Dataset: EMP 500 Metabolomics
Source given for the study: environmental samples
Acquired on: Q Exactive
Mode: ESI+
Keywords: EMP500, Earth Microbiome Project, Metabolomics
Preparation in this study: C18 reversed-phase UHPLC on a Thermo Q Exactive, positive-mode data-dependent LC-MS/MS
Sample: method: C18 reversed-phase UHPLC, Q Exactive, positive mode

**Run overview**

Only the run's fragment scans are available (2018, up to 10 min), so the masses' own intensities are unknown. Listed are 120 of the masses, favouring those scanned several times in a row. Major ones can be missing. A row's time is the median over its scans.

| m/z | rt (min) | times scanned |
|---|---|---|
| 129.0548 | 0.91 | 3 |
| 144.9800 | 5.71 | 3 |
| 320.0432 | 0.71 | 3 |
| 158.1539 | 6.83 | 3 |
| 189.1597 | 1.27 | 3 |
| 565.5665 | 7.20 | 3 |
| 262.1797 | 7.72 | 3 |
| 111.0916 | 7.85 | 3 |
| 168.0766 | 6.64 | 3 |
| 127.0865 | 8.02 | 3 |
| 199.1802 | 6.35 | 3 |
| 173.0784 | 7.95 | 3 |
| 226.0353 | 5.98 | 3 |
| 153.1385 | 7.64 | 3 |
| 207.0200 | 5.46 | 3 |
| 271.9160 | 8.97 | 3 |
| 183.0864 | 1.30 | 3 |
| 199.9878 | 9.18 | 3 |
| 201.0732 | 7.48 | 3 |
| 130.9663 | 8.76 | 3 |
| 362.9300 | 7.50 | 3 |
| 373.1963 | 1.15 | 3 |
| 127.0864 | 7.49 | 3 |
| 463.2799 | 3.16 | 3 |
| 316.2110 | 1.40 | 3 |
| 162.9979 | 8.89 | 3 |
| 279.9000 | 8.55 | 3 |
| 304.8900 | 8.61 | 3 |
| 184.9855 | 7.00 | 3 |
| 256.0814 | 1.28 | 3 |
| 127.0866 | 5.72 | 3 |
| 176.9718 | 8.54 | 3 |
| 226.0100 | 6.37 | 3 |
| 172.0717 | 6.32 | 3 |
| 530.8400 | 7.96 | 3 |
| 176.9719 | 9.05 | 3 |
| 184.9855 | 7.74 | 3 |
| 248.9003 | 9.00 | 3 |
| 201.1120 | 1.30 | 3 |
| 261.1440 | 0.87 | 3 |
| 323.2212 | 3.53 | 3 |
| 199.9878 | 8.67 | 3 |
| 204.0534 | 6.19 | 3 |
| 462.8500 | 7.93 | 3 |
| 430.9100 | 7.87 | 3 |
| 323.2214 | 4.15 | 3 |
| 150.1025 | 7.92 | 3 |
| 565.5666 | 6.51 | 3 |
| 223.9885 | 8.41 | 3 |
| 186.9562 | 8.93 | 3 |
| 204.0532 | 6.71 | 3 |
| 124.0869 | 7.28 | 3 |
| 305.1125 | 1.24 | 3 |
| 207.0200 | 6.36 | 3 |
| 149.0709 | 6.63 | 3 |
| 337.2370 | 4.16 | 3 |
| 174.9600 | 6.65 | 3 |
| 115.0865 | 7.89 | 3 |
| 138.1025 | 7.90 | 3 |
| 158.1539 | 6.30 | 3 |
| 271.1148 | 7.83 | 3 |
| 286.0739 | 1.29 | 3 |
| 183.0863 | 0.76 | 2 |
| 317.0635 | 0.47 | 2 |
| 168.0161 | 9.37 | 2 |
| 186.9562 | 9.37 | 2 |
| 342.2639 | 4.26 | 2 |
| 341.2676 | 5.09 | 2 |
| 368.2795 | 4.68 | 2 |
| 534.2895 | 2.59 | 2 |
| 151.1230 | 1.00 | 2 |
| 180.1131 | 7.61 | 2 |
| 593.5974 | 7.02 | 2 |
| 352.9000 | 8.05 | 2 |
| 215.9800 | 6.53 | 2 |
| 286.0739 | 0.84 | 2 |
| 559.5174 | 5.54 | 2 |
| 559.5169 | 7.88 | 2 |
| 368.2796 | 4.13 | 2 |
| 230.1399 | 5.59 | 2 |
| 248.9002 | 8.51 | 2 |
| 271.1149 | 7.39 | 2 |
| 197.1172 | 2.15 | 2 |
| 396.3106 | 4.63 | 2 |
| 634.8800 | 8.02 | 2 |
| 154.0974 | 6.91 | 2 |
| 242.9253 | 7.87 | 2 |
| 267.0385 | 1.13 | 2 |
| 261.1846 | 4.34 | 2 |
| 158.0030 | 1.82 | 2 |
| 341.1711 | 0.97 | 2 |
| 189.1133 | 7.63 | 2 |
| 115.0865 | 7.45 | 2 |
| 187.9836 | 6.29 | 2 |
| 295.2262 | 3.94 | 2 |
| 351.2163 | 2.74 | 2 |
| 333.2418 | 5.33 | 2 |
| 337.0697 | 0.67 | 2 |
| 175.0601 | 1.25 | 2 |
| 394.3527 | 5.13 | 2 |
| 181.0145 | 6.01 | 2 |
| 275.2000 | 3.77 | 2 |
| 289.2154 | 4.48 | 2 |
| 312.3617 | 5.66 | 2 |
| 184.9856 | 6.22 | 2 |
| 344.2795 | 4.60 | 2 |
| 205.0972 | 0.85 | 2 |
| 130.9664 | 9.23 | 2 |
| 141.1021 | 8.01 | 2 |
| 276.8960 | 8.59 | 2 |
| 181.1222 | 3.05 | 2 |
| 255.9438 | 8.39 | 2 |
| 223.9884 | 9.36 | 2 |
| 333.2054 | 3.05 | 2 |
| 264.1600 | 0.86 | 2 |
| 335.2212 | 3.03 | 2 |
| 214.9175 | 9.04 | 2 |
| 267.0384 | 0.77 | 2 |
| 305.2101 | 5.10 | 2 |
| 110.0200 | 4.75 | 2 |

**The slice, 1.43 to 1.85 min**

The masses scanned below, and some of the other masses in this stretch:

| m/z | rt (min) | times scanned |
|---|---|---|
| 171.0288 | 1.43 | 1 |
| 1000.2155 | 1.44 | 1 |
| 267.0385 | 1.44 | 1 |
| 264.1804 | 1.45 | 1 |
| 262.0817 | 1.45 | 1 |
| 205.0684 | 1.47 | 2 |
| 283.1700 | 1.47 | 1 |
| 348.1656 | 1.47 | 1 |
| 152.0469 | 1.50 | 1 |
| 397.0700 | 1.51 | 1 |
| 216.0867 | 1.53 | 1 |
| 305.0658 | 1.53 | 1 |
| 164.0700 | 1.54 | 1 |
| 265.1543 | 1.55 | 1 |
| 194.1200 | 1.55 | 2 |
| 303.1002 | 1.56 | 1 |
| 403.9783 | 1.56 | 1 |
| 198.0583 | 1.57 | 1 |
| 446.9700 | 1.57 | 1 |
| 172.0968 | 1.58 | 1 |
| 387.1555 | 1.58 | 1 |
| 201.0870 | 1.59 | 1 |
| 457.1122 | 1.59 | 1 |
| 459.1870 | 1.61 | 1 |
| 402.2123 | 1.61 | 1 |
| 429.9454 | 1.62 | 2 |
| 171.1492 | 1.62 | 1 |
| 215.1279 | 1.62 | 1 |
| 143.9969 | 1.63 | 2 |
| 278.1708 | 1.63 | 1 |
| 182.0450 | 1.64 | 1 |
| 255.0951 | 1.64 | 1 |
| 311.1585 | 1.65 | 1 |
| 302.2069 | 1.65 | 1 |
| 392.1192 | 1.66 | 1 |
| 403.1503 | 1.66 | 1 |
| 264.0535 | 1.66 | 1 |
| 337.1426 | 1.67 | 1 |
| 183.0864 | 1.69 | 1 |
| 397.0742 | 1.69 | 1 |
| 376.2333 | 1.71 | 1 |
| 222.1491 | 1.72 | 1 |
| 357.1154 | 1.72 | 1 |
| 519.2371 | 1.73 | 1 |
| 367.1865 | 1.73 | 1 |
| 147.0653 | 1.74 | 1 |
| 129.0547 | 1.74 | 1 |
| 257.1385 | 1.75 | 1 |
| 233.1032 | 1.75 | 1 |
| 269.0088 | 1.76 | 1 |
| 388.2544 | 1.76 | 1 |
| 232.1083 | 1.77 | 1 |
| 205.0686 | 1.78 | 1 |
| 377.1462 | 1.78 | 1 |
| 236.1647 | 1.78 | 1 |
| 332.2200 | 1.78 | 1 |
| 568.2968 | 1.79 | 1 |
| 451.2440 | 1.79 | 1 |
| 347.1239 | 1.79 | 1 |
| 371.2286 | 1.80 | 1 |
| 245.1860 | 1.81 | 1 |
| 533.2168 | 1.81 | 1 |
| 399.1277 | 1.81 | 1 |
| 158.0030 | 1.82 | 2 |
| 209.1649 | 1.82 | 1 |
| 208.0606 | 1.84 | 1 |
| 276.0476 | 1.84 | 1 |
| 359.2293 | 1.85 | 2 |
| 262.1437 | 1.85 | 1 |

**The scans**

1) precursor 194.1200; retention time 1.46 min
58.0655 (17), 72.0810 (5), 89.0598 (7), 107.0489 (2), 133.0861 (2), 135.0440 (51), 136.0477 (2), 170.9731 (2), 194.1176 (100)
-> Ion C11H16NO2+, likely [M+H]+ of C11H15NO2; structure open.
Annotated peaks: 58.0655 C3H8N+; 72.0810 C4H10N+; 107.0489 C7H7O+ (C4H9NO lost); 135.0440 C8H7O2+ (C3H9N lost); 194.1176 precursor
Ranked candidates for C11H15NO2 [M+H]+: Butyl 4-aminobenzoate, CCCCOC(=O)c1ccc(N)cc1 (0.20); pentyl pyridine-4-carboxylate, CCCCCOC(=O)c1ccncc1 (0.04); none of these (0.76)

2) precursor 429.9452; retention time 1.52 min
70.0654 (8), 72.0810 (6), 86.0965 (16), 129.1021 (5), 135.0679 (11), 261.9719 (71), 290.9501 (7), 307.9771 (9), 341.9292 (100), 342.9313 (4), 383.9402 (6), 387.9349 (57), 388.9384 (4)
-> Reads as inorganic or metal-containing ion.

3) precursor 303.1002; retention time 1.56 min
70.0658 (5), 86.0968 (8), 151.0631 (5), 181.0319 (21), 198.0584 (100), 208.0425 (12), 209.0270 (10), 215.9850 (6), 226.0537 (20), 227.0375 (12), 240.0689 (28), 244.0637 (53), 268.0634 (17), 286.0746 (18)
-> Ion C12H19N2O5S+, likely [M+NH4]+ of C12H15NO5S; structure open. Class: Carboxylic acids and derivatives.
Annotated peaks: 70.0658 C4H8N+; 86.0968 C5H12N+; 181.0319 C9H9O2S+; 198.0584 C9H12NO2S+; 208.0425 C10H10NO2S+; 209.0270 C10H9O3S+; 226.0537 C10H12NO3S+ (C2H7NO2 lost); 227.0375 C10H11O4S+ (C2H8N2O lost); 240.0689 C11H14NO3S+ (CH5NO2 lost); 244.0637 C10H14NO4S+ (C2H5NO lost); 268.0634 C12H14NO4S+ (H2O + NH3 lost); 286.0746 C12H16NO5S+ (NH3 lost)

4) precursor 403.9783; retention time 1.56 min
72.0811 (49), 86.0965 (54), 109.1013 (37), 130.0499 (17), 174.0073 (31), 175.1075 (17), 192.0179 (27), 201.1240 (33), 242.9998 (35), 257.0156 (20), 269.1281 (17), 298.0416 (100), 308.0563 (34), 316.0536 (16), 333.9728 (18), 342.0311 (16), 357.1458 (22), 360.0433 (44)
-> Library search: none. No confident formula. Small ions: 130.0499 C5H8NO3+, 109.1013 C8H13+, 86.0965 C5H12N+, 72.0811 C4H10N+.

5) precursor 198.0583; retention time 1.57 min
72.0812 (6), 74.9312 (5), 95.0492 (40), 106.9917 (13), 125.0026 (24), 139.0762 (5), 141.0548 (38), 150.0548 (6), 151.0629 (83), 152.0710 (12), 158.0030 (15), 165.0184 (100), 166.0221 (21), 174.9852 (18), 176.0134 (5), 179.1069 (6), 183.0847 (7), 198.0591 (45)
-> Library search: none. No confident formula. Small ions: 152.0710 C8H10NO2+, 72.0812 C4H10N+.

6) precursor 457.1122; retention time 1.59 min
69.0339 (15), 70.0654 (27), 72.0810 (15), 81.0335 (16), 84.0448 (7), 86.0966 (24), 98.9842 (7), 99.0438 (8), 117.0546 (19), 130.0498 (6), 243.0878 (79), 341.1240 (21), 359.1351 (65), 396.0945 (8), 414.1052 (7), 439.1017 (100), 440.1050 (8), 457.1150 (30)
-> C17H21N4O9P, seen as [M+H]+. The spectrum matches flavin mononucleotide, c1c(C)c(C)cc2c1nc1c(=O)[nH]c(=O)nc-1n2CC(O)C(O)C(O)COP(=O)(O)O (MSI level 2). Compound class: Flavin nucleotides.
Annotated peaks: 69.0339 C4H5O+; 70.0654 C4H8N+; 72.0810 C4H10N+; 81.0335 C5H5O+; 98.9842 H4O4P+; 99.0438 C5H7O2+; 117.0546 C5H9O3+; 359.1351 C17H19N4O5+ (H3PO4 lost); 396.0945 C16H19N3O7P+ (CH3NO2 lost); 414.1052 C16H21N3O8P+ (HNCO lost); 439.1017 C17H20N4O8P+ (H2O lost); 457.1150 precursor

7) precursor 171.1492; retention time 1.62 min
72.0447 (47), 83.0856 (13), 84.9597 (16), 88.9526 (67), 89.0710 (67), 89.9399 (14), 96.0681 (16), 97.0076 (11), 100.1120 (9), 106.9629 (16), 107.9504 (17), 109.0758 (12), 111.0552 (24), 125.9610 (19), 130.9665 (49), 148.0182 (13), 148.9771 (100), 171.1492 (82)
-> Tentative composition C9H19N2O+. Some main peaks are unassigned, so the spectrum may be mixed.

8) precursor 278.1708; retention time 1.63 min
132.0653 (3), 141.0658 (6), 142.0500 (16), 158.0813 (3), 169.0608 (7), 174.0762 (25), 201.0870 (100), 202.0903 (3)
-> Ion formula C11H24N3O5+; adduct and structure open. Another ion of the same compound would help confirm this.
Annotated peaks: 141.0658 C6H9N2O2+; 142.0500 C6H8NO3+; 174.0762 C7H12NO4+; 201.0870 C8H13N2O4+

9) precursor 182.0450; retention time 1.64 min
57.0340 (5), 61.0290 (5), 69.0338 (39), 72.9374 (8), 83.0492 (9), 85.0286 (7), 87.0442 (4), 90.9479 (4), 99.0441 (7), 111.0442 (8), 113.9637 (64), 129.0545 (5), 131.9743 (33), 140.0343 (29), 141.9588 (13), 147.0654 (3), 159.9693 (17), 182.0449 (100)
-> Tentative composition C8H8NO4+. This spectrum alone may not be enough to confirm it.

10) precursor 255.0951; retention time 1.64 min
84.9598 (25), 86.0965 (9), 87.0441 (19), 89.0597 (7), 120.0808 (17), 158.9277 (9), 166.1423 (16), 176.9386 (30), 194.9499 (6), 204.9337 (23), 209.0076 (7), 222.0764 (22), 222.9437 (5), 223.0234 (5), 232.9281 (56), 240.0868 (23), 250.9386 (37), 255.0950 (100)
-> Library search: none. No confident formula. Small ions: 89.0597 C4H9O2+, 87.0441 C4H7O2+, 86.0965 C5H12N+.

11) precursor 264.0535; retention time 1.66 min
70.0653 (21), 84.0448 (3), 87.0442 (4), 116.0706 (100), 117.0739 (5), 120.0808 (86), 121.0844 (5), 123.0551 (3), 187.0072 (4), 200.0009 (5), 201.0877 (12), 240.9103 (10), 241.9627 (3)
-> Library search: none. Candidate ion formulas, none certain: C12H11ClN3O2+, score 0.66; C9H14NO6S+, score 0.33. If right, neutral C12H10ClN3O2, [M+H]+. Under C12H11ClN3O2+: fragments: 120.0808 C8H10N+, 70.0653 C4H8N+.

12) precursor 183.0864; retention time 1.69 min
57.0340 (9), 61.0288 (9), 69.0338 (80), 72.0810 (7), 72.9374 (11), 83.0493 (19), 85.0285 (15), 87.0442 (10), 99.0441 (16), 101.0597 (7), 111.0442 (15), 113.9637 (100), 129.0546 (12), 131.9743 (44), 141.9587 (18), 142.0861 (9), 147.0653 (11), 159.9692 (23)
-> Ion formula C6H15O6+; adduct and structure open. Some main peaks are unassigned, so the spectrum may be mixed.

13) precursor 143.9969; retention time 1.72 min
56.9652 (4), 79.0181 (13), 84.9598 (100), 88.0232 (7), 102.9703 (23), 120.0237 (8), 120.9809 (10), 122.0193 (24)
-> Reads as inorganic or metal-containing ion. This scan alone may not settle the call.

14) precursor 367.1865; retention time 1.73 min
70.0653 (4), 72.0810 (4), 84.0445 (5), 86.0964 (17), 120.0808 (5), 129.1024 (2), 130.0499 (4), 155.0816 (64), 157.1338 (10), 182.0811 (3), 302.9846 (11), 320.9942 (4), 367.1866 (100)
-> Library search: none. Candidate ion formulas, none certain: C18H27N2O6+, score 0.16. Small ions: 157.1338 C8H17N2O+, 130.0499 C5H8NO3+, 120.0808 C8H10N+, 86.0964 C5H12N+, 84.0445 C4H6NO+, 72.0810 C4H10N+, 70.0653 C4H8N+.

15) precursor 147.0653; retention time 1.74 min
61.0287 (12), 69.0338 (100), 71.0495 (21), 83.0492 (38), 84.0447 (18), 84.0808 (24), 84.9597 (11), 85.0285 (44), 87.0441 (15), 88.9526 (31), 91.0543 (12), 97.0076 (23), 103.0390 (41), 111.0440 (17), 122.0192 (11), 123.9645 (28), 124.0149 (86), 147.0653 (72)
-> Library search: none. No confident formula. Losses from the precursor: 2 H2O to 111.0440, C2H4O2 to 87.0441, CH2O2 + H2O to 83.0492. Small ions: 103.0390 C4H7O3+, 87.0441 C4H7O2+, 85.0285 C4H5O2+, 84.0808 C5H10N+, 84.0447 C4H6NO+, 83.0492 C5H7O+, 71.0495 C4H7O+, 69.0338 C4H5O+, 61.0287 C2H5O2+.

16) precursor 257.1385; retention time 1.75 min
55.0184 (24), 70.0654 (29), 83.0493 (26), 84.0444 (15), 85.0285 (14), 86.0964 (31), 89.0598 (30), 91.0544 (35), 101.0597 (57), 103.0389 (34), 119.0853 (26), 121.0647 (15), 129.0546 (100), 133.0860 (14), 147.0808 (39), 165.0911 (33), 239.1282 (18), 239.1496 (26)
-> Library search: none. No confident formula. Losses from the precursor: H2O to 239.1282. Small ions: 119.0853 C9H11+, 103.0389 C4H7O3+, 91.0544 C7H7+, 89.0598 C4H9O2+, 86.0964 C5H12N+, 85.0285 C4H5O2+, 84.0444 C4H6NO+, 83.0493 C5H7O+, 70.0654 C4H8N+, 55.0184 C3H3O+.

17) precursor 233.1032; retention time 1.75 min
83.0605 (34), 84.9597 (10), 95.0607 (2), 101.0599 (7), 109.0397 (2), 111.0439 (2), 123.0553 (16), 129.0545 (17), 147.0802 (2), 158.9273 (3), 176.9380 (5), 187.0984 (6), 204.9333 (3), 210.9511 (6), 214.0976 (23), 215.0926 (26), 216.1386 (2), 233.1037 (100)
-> Ion C11H13N4O2+, likely [M+H]+ of C11H12N4O2; structure open.
Annotated peaks: 83.0605 C4H7N2+; 95.0607 C5H7N2+; 101.0599 C5H9O2+; 109.0397 C5H5N2O+; 111.0439 C6H7O2+; 123.0553 C6H7N2O+; 187.0984 C10H11N4+ (CH2O2 lost); 215.0926 C11H11N4O+ (H2O lost); 233.1037 precursor

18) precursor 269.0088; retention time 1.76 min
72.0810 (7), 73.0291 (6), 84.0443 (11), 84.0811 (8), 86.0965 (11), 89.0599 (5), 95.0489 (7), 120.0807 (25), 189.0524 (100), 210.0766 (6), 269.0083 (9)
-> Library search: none. No confident formula. Losses from the precursor: SO3 to 189.0524. Small ions: 89.0599 C4H9O2+, 84.0443 C4H6NO+, 73.0291 C3H5O2+.

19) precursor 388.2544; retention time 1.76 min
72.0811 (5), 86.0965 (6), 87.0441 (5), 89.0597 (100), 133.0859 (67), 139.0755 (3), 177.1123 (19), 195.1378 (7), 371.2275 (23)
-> [M+NH4]+ of C16H34O9, probably Octaethylene glycol, OCCOCCOCCOCCOCCOCCOCCOCCO. Class: Organooxygen compounds.
Annotated peaks: 87.0441 C4H7O2+; 89.0597 C4H9O2+ from *CCOCCO; 133.0859 C6H13O3+ from *CCOCCOCCO; 177.1123 C8H17O4+ from *CCOCCOCCOCCO; 195.1378 C12H19O2+; 371.2275 C16H35O9+ (NH3 lost)
Ranked candidates for C16H34O9 [M+NH4]+: Octaethylene glycol, OCCOCCOCCOCCOCCOCCOCCOCCO (0.89); none of these (0.11)

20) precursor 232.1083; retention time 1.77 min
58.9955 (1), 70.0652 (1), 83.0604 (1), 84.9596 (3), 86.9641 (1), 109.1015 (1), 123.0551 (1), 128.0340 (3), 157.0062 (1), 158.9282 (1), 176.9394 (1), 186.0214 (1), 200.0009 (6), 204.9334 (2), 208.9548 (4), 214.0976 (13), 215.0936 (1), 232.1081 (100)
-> Tentative composition C12H14N3O2+.

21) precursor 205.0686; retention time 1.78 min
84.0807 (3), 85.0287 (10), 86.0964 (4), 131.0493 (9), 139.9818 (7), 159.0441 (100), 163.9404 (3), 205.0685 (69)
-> Tentative composition C6H14NaO6+. This scan alone may not settle the call.

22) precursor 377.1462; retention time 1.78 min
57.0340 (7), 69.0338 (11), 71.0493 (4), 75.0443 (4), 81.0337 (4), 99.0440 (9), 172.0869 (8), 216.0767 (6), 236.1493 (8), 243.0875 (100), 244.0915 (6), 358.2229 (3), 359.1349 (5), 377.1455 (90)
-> C17H20N4O6, seen as [M+H]+. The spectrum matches Riboflavin, Cc1cc2nc3c(O)nc(=O)nc-3n(CC(O)C(O)C(O)CO)c2cc1C (MSI level 2). Belongs to Organoheterocyclic compounds > Pteridines and derivatives.
Annotated peaks: 57.0340 C3H5O+; 69.0338 C4H5O+; 71.0493 C4H7O+; 75.0443 C3H7O2+; 81.0337 C5H5O+; 99.0440 C5H7O2+; 172.0869 C10H10N3+; 216.0767 C11H10N3O2+; 359.1349 C17H19N4O5+ (H2O lost); 377.1455 precursor

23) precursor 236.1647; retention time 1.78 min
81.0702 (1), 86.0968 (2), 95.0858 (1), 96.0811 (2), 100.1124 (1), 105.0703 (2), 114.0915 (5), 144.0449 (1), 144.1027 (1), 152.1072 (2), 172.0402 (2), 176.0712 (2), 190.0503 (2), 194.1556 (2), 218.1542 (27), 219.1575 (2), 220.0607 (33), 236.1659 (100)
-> Ion formula C14H22NO2+; adduct and structure open.

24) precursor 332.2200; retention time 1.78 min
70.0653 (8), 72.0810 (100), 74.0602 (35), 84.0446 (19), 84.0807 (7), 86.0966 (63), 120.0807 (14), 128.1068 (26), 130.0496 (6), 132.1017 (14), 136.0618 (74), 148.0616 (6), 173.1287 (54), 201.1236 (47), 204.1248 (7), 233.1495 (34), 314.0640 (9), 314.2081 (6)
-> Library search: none. No confident formula. Small ions: 130.0496 C5H8NO3+, 120.0807 C8H10N+, 86.0966 C5H12N+, 84.0807 C5H10N+, 84.0446 C4H6NO+, 74.0602 C3H8NO+, 72.0810 C4H10N+, 70.0653 C4H8N+.

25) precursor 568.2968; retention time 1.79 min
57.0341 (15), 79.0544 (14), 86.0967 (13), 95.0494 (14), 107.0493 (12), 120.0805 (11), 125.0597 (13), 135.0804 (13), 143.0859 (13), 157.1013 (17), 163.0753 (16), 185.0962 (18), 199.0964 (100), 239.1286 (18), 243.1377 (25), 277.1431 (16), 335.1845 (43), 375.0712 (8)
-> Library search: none. Candidate ion formulas, none certain: C25H46NO13+, score 0.70. Under C25H46NO13+: assigned ions: 277.1431 C16H21O4+, 243.1377 C16H19O2+, 239.1286 C13H19O4+, 199.0964 C10H15O4+, 185.0962 C13H13O+, 163.0753 C10H11O2+, 157.1013 C12H13+, 143.0859 C11H11+, 135.0804 C9H11O+, 125.0597 C7H9O2+, 107.0493 C7H7O+, 95.0494 C6H7O+, 79.0544 C6H7+, 57.0341 C3H5O+.

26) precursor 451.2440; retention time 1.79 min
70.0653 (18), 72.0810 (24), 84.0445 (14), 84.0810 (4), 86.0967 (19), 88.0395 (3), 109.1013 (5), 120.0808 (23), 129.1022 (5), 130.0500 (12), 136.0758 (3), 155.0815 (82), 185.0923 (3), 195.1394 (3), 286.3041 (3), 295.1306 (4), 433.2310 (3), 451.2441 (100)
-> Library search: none. Candidate ion formulas, none certain: C23H35N2O7+, score 0.69. If right, neutral C23H34N2O7, [M+H]+. Under C23H35N2O7+: fragment formulas: 295.1306 C14H19N2O5+, 185.0923 C8H13N2O3+, 155.0815 C7H11N2O2+, 136.0758 C8H10NO+, 130.0500 C5H8NO3+, 129.1022 C6H13N2O+, 120.0808 C8H10N+, 109.1013 C8H13+, 86.0967 C5H12N+, 84.0810 C5H10N+, 84.0445 C4H6NO+, 72.0810 C4H10N+, 70.0653 C4H8N+.

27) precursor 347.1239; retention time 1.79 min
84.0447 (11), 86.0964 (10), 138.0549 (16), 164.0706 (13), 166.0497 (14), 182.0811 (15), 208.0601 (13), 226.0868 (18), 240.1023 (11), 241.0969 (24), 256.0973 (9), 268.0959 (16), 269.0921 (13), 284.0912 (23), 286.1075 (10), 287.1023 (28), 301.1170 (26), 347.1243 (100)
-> Ion C17H19N2O6+, likely [M+H]+ of C17H18N2O6; structure open.
Annotated peaks: 84.0447 C4H6NO+; 86.0964 C5H12N+; 138.0549 C7H8NO2+; 164.0706 C9H10NO2+; 166.0497 C8H8NO3+; 182.0811 C9H12NO3+; 208.0601 C10H10NO4+; 226.0868 C14H12NO2+; 240.1023 C15H14NO2+; 241.0969 C14H13N2O2+; 256.0973 C15H14NO3+ (C2H5NO3 lost); 268.0959 C16H14NO3+ (CH5NO3 lost); 269.0921 C15H13N2O3+ (C2H6O3 lost); 284.0912 C16H14NO4+ (CH5NO2 lost); 286.1075 C16H16NO4+ (CH3NO2 lost); 287.1023 C15H15N2O4+ (C2H4O2 lost); 301.1170 C16H17N2O4+ (CH2O2 lost); 347.1243 precursor

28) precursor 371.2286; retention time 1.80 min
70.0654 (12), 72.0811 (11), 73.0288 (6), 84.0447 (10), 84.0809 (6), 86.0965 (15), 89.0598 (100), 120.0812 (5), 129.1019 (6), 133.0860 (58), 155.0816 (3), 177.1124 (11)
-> Appears at about the same time as scan 19, and the two masses fit one molecule, C16H34O9, as [M+NH4]+ there and [M+H]+ here. From this scan alone: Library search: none. Candidate ion formulas, none certain: C17H31N4O5+, score 0.35. Small ions: 120.0812 C8H10N+, 89.0598 C4H9O2+, 86.0965 C5H12N+, 84.0809 C5H10N+, 84.0447 C4H6NO+, 73.0288 C3H5O2+, 72.0811 C4H10N+, 70.0654 C4H8N+.

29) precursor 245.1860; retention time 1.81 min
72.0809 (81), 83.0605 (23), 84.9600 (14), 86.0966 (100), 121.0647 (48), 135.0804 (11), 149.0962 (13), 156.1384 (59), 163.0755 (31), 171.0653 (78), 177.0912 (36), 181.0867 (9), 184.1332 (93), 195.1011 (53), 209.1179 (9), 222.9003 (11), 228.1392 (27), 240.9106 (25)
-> Tentative composition C12H25N2O3+. Class: Carboxylic acids and derivatives.
Annotated peaks: 72.0809 C4H10N+; 83.0605 C4H7N2+; 86.0966 C5H12N+; 121.0647 C8H9O+; 135.0804 C9H11O+; 149.0962 C10H13O+; 156.1384 C9H18NO+ (C3H7NO2 lost); 184.1332 C10H18NO2+ (C2H7NO lost)

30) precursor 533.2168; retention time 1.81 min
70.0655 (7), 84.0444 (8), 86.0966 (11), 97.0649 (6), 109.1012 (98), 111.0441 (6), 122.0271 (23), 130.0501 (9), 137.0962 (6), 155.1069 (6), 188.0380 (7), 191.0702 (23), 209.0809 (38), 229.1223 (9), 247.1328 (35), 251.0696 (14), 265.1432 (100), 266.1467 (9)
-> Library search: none. No confident formula. Small ions: 155.1069 C9H15O2+, 137.0962 C9H13O+, 130.0501 C5H8NO3+, 109.1012 C8H13+, 86.0966 C5H12N+, 84.0444 C4H6NO+, 70.0655 C4H8N+.

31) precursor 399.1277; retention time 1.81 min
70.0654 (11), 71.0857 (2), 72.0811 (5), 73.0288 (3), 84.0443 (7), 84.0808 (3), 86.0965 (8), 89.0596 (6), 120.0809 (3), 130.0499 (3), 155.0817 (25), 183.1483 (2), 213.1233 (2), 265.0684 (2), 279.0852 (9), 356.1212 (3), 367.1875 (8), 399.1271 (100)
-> Elutes with scan 22, and the two masses fit one molecule, C17H20N4O6, as [M+H]+ there and [M+Na]+ here. Tentatively Riboflavin, Cc1cc2nc3c(=O)[nH]c(=O)nc-3n(CC(O)C(O)C(O)CO)c2cc1C (C17H20N4O6, [M+Na]+). Another ion of the same compound would help confirm this.
Annotated peaks: 70.0654 C4H8N+; 71.0857 C5H11+; 72.0811 C4H10N+; 73.0288 C3H5O2+; 84.0443 C4H6NO+; 84.0808 C5H10N+; 86.0965 C5H12N+; 89.0596 C4H9O2+; 120.0809 C8H10N+; 130.0499 C5H8NO3+; 155.0817 C7H11N2O2+; 213.1233 C10H17N2O3+; 356.1212 C16H19N3NaO5+ (HNCO lost); 399.1271 precursor

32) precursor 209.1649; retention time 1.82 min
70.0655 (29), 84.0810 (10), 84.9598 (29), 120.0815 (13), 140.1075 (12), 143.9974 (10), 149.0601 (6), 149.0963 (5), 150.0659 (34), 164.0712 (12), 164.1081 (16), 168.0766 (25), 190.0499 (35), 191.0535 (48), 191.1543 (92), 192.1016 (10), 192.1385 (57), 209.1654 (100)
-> Tentatively Ammodendrine, CC(=O)N1C=C(C2CCCCN2)CCC1 (C12H20N2O, [M+H]+).

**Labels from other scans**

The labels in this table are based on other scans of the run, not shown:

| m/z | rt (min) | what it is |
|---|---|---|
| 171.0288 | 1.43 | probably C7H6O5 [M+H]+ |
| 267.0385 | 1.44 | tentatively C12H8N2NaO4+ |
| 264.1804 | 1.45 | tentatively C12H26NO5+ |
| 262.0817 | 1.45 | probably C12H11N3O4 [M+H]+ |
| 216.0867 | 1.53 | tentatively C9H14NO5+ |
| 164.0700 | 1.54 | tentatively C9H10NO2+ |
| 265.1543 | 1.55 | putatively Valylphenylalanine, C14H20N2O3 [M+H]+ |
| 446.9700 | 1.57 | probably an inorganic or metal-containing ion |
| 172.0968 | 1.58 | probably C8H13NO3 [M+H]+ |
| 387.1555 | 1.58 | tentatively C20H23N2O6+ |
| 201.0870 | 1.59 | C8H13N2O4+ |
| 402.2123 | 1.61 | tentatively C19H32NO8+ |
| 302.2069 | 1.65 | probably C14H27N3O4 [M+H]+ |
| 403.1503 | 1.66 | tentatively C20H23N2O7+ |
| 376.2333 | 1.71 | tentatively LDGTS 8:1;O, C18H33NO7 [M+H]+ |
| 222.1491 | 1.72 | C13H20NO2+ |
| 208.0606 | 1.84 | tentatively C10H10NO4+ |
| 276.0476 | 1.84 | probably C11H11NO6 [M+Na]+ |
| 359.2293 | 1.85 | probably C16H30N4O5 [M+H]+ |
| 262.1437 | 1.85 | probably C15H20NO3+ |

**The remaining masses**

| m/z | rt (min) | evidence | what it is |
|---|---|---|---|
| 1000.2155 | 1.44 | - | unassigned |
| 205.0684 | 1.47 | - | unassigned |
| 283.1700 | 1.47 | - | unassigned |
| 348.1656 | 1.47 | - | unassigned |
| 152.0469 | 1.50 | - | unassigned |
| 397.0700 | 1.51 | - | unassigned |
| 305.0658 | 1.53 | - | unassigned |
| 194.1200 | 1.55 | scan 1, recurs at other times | probably C11H15NO2 [M+H]+ (perhaps background, or a peak's tail) |
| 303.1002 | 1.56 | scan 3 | probably C12H15NO5S [M+NH4]+ |
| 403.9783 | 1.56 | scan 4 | unassigned |
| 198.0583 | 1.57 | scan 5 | unassigned |
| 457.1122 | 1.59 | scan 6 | putatively flavin mononucleotide, C17H21N4O9P [M+H]+ |
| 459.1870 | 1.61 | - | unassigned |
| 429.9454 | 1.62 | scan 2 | probably an inorganic or metal-containing ion |
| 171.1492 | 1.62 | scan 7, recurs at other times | tentatively C9H19N2O+ (the spectrum may be mixed) (perhaps background, or a peak's tail) |
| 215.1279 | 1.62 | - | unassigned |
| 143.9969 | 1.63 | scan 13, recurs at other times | probably an inorganic or metal-containing ion (perhaps background, or a peak's tail) |
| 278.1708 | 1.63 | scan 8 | probably C11H24N3O5+ |
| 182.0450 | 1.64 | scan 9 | tentatively C8H8NO4+ |
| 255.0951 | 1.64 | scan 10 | unassigned |
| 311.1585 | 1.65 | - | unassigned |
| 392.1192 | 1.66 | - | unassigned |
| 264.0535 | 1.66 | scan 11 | unassigned |
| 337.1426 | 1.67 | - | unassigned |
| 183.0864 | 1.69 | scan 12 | probably C6H15O6+ (the spectrum may be mixed) |
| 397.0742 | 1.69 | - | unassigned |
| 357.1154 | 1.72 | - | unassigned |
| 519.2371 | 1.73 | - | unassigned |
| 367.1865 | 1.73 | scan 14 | unassigned |
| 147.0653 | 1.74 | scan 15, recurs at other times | unassigned (perhaps background, or a peak's tail) |
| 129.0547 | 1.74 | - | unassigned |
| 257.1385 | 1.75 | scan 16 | unassigned |
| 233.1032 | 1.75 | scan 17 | probably C11H12N4O2 [M+H]+ |
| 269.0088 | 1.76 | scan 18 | unassigned |
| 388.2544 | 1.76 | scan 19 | likely Octaethylene glycol, C16H34O9 [M+NH4]+, usually a lab contaminant |
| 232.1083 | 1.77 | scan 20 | tentatively C12H14N3O2+ |
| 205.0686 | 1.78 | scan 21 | tentatively C6H14NaO6+ |
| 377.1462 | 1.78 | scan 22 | putatively Riboflavin, C17H20N4O6 [M+H]+ |
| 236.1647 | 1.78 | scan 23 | probably C14H22NO2+ |
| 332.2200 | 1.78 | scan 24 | unassigned |
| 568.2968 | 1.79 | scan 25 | unassigned |
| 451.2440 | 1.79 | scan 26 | unassigned |
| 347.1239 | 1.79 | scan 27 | probably C17H18N2O6 [M+H]+ |
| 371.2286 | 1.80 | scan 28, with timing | probably [M+H]+ of the molecule that gives 388.2544 (likely Octaethylene glycol), usually a lab contaminant |
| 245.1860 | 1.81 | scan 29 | tentatively C12H25N2O3+ |
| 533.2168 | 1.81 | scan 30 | unassigned |
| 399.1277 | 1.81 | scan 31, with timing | probably [M+Na]+ of the molecule that gives 377.1462 (putatively Riboflavin) |
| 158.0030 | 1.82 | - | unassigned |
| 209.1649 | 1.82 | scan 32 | tentatively Ammodendrine, C12H20N2O [M+H]+ |

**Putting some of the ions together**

- At 1.76 min, 2 masses probably come from one molecule, likely Octaethylene glycol (C16H34O9), usually a lab contaminant: 388.2544 [M+NH4]+ and 371.2286 [M+H]+.
- At 1.78 min, 2 masses probably come from one molecule, putatively Riboflavin (C17H20N4O6): 377.1462 [M+H]+ and 399.1277 [M+Na]+.